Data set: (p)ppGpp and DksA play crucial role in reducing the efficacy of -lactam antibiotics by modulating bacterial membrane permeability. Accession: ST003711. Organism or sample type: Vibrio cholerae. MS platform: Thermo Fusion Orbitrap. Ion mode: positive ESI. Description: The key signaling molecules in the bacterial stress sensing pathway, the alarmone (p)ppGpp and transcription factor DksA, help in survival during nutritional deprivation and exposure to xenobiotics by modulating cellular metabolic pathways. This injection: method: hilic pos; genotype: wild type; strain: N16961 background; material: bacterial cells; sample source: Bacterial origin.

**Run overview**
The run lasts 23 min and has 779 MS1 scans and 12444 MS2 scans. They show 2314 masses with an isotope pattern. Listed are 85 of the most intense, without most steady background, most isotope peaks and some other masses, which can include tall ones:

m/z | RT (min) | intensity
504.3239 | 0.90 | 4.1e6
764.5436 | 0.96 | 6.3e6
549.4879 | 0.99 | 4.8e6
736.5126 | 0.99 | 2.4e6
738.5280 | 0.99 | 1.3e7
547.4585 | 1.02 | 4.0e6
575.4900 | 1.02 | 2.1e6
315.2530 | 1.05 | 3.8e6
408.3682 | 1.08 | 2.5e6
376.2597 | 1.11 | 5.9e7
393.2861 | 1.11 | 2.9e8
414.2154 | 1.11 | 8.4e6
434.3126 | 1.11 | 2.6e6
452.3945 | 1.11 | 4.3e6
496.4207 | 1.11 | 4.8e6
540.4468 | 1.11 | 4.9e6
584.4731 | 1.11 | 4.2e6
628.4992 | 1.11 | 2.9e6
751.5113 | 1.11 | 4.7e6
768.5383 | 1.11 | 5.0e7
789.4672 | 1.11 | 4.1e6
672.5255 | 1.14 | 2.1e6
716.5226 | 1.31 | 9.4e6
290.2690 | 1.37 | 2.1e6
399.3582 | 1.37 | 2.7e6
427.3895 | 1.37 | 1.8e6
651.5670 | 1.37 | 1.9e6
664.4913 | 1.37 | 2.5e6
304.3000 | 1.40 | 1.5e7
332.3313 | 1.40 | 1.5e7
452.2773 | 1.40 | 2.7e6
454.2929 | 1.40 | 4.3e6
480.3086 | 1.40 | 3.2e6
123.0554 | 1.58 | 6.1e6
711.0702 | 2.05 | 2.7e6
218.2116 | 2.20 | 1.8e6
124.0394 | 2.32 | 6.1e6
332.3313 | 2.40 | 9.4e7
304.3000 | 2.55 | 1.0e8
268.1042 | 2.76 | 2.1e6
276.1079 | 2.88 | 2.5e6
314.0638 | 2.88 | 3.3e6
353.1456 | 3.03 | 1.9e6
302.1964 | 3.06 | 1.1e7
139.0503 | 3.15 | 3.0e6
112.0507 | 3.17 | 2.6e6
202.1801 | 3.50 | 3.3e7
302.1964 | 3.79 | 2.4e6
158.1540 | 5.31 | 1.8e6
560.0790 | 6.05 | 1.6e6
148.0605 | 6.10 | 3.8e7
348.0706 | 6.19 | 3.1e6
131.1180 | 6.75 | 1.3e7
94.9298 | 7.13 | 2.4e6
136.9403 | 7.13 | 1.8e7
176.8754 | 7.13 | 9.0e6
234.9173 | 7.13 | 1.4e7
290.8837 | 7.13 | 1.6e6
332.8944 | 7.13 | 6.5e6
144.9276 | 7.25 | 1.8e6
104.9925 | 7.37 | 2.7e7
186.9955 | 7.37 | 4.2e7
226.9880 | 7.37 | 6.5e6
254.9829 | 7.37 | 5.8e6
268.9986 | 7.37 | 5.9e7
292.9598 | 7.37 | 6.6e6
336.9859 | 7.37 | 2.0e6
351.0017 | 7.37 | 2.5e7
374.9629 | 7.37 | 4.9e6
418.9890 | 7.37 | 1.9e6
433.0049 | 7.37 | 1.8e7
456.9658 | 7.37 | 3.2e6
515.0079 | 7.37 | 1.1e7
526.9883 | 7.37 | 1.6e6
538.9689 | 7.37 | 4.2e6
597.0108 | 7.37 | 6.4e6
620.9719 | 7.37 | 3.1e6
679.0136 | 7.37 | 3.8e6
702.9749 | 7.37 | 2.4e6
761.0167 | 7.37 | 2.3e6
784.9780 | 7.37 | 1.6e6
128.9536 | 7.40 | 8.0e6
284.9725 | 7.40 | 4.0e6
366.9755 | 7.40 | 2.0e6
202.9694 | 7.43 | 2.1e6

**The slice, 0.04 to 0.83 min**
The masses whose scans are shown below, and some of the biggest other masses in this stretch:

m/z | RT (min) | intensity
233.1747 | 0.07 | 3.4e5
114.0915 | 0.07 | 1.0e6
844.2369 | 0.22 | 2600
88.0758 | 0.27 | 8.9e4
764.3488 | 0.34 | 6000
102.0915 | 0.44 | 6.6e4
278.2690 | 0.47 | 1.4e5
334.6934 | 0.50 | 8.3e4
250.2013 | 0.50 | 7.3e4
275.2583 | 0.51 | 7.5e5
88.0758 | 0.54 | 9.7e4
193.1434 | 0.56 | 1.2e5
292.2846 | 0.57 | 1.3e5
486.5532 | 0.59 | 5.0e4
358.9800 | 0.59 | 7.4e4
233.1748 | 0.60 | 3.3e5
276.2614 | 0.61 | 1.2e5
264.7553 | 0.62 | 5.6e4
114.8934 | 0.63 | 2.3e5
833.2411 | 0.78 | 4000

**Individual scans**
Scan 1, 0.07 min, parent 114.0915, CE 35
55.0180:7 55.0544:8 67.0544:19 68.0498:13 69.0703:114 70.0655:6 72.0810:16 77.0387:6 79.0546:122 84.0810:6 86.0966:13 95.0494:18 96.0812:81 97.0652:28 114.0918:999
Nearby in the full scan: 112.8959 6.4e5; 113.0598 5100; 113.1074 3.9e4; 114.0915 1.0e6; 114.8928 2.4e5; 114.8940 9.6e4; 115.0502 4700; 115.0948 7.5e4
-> The ion is C6H12NO+.
Peak assignments: 114.0918: C6H12NO+ precursor; 97.0652: C6H9O+; 96.0812: C6H10N+; 86.0966: C5H12N+; 84.0810: C5H10N+; 79.0546: C6H7+; 72.0810: C4H10N+; 70.0655: C4H8N+; 69.0703: C5H9+; 68.0498: C4H6N+; 67.0544: C5H7+; 55.0544: C4H7+; 55.0180: C3H3O+

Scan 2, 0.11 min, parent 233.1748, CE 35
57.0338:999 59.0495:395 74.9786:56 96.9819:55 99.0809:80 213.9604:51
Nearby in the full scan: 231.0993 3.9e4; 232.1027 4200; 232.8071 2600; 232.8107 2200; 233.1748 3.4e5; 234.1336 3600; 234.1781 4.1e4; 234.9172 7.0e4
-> The ion is C12H25O4+.
Peak assignments: 99.0809: C6H11O+; 59.0495: C3H7O+; 57.0338: C3H5O+
Chance of each structure: C=CCOCC(C)OCC(C)OCC(C)O as [M+H]+, p=0.05; Tetrapropylene glycol, CC(O)COC(C)COC(C)COC(C)CO as [M+H-H2O]+, p=0.05; other, p=0.90

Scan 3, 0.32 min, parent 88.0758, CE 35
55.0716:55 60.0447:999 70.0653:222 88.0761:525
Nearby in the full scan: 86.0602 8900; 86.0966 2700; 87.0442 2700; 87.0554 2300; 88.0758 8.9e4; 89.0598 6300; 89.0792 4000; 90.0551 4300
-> The ion is C4H10NO+.
Peak assignments: 88.0761: C4H10NO+ precursor; 70.0653: C4H8N+; 60.0447: C2H6NO+
Chance of each structure for C4H9NO [M+H]+: N-ethylacetamide, CCNC(C)=O, p=0.15; Butyramide, CCCC(N)=O, p=0.05; other, p=0.80

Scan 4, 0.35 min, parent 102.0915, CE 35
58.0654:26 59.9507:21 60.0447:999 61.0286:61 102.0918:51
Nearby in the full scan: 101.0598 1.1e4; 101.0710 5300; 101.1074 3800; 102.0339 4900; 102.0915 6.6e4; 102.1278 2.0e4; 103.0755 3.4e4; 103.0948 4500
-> The ion is C5H12NO+.
Peak assignments: 102.0918: C5H12NO+ precursor; 60.0447: C2H6NO+

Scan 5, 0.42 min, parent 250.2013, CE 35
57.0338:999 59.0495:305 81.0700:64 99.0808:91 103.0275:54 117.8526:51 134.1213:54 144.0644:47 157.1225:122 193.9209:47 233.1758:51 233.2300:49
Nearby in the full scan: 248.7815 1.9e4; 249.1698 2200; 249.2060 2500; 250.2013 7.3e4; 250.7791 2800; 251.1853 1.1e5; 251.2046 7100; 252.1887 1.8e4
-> Ion formula probably C12H28NO4+.
Peak assignments: 233.1758: C12H25O4+; 157.1225: C9H17O2+; 99.0808: C6H11O+; 81.0700: C6H9+; 59.0495: C3H7O+; 57.0338: C3H5O+
Chance of each structure for C12H24O4 [M+NH4]+: C=CCOCC(C)OCC(C)OCC(C)O, p=0.31; 2-[2-(2-prop-2-enoxypropoxy)propoxy]propan-1-ol, C=CCOC(C)COC(C)COC(C)CO, p=0.05; other, p=0.64

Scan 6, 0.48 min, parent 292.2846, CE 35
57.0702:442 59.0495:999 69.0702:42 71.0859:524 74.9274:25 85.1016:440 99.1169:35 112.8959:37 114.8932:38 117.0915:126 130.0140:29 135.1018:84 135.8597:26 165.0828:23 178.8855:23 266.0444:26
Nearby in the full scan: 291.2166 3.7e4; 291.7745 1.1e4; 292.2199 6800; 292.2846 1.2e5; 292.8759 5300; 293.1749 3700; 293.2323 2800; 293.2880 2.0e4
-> C16H38NO3+; most likely C16H34O3 as [M+NH4]+. No structure assigned.
Peak assignments: 135.1018: C6H15O3+; 117.0915: C6H13O2+; 85.1016: C6H13+; 71.0859: C5H11+; 69.0702: C5H9+; 59.0495: C3H7O+; 57.0702: C4H9+

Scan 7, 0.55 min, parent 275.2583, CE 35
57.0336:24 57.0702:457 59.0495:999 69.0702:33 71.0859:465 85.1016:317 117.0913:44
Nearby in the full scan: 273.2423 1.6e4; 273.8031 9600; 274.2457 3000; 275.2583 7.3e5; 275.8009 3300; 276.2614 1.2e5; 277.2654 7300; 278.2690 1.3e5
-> C16H35O3+; most likely C16H34O3 as [M+H]+. No structure assigned.
Peak assignments: 117.0913: C6H13O2+; 85.1016: C6H13+; 71.0859: C5H11+; 59.0495: C3H7O+; 57.0702: C4H9+
Chance of each structure for C16H34O3 [M+H]+: 1-(1-decoxypropan-2-yloxy)propan-2-ol, CCCCCCCCCCOCC(C)OCC(C)O, p=0.11; CC(C)CCCC(C)CCOCC(C)OCC(C)O (in silico), p=0.08; other, p=0.81

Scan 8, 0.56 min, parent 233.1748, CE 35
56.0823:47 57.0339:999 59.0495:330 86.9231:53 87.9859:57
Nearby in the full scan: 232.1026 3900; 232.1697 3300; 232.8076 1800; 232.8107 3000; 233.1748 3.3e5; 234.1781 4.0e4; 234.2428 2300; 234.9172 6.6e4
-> The ion is C12H25O4+.
Peak assignments: 59.0495: C3H7O+; 57.0339: C3H5O+
Chance of each structure: CC=COC(C)COCC(C)OCC(C)O as [M+H]+ (in silico), p=0.06; CC=COCC(C)OCC(C)OCC(C)O as [M+H]+, p=0.05; Tetrapropylene glycol, CC(O)COC(C)COC(C)COC(C)CO as [M+H-H2O]+, p=0.04; other, p=0.85

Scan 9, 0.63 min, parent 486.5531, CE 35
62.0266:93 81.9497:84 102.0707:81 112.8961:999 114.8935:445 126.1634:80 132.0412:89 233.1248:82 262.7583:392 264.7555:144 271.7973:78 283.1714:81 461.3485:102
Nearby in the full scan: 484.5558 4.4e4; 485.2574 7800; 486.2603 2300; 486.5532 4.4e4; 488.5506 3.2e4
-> Reads as inorganic or metal-containing ion.

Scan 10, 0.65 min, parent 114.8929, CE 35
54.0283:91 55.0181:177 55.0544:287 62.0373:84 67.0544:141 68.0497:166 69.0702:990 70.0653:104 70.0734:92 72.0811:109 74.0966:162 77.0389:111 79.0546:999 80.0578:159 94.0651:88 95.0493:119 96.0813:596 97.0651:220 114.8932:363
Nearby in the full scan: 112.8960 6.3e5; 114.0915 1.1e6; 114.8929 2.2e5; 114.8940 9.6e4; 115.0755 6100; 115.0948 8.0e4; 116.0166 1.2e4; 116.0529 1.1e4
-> Unknown.

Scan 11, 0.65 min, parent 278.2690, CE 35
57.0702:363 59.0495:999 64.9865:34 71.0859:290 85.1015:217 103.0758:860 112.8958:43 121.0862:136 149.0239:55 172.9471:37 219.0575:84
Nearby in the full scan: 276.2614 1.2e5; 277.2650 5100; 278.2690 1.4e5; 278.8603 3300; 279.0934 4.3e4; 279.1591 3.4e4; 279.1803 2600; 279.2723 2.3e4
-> [M+NH4]+ of C15H32O3; a weak lead is 1-[2-(2-methoxyethoxy)ethoxy]decane, CCCCCCCCCCOCCOCCOC or something close to it.
Peak assignments: 121.0862: C5H13O3+; 103.0758: C5H11O2+; 85.1015: C6H13+; 71.0859: C5H11+; 59.0495: C3H7O+; 57.0702: C4H9+

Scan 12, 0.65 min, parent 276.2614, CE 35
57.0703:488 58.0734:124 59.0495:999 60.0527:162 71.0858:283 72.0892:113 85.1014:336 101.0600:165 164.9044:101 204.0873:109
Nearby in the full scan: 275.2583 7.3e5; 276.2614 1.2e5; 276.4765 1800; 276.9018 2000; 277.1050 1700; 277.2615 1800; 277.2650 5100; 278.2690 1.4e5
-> C16H35O3+; most likely C16H34O3 as [M+H]+. No structure assigned. What was isolated is the M+1 isotope of that ion.

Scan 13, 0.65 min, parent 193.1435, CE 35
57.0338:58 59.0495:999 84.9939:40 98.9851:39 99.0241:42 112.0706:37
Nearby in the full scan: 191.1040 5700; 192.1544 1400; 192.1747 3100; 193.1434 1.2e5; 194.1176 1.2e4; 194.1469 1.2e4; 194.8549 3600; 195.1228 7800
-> The ion is C9H21O4+.
Peak assignments: 59.0495: C3H7O+; 57.0338: C3H5O+
Chance of each structure for C9H20O4 [M+H]+: 2-[2-(2-hydroxypropoxy)propoxy]propan-1-ol, CC(O)COC(C)COC(C)CO, p=0.26; CC(CO)OCCCOCCCO (in silico), p=0.04; CCOCCC(OCC)OCCO (in silico), p=0.03; other, p=0.67

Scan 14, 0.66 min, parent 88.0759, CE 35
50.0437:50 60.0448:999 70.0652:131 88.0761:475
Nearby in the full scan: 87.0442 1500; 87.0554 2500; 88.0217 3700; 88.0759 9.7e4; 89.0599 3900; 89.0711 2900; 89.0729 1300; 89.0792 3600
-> C4H10NO+; most likely C4H9NO as [M+H]+. No structure assigned.
Peak assignments: 88.0761: C4H10NO+ precursor; 70.0652: C4H8N+; 60.0448: C2H6NO+

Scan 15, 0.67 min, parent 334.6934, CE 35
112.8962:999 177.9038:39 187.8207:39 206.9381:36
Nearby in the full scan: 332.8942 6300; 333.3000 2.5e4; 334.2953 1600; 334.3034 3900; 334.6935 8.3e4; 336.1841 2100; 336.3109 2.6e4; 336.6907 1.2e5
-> Reads as inorganic or metal-containing ion.

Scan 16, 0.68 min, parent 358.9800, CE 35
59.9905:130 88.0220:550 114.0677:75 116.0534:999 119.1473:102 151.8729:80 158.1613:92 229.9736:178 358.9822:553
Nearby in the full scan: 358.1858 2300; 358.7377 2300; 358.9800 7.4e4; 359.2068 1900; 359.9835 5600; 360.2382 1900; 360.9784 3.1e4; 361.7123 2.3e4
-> Reads as aluminium adduct ion (AlC15H8O7S+).

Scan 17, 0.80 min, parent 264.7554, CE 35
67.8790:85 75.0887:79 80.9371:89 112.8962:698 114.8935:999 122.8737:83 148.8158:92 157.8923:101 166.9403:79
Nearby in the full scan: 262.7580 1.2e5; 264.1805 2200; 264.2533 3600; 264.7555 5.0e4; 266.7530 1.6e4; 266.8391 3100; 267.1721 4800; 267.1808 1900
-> Reads as inorganic or metal-containing ion.

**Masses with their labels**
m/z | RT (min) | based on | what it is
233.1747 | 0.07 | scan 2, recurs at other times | C12H25O4+ (perhaps background, or a peak's tail)
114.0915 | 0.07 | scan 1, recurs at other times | C6H12NO+ (perhaps background, or a peak's tail)
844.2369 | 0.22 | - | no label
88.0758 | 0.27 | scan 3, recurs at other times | C4H10NO+ (perhaps background, or a peak's tail)
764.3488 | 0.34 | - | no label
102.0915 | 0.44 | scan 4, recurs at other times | C5H12NO+ (perhaps background, or a peak's tail)
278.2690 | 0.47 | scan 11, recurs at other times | tentatively 1-[2-(2-methoxyethoxy)ethoxy]decane or an isomer, C15H32O3 [M+NH4]+, usually a lab contaminant (perhaps background, or a peak's tail)
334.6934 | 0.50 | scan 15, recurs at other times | probably an inorganic or metal-containing ion (perhaps background, or a peak's tail)
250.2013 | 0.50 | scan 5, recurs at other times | tentatively C12H28NO4+ (perhaps background, or a peak's tail)
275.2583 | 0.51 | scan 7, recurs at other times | probably C16H34O3 [M+H]+ (perhaps background, or a peak's tail)
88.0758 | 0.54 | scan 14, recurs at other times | probably C4H9NO [M+H]+ (perhaps background, or a peak's tail)
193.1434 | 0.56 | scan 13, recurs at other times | C9H21O4+ (perhaps background, or a peak's tail)
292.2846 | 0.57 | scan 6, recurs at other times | probably C16H34O3 [M+NH4]+ (perhaps background, or a peak's tail)
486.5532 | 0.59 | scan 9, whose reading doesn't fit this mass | no label
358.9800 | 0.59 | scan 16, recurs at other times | probably an aluminium adduct ion (perhaps background, or a peak's tail)
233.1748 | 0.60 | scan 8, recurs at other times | C12H25O4+ (perhaps background, or a peak's tail)
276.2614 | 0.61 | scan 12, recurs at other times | perhaps an isotope peak of C16H35O3+ (perhaps background, or a peak's tail)
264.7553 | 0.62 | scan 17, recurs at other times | probably an inorganic or metal-containing ion (perhaps background, or a peak's tail)
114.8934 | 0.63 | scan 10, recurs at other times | no label (perhaps background, or a peak's tail)
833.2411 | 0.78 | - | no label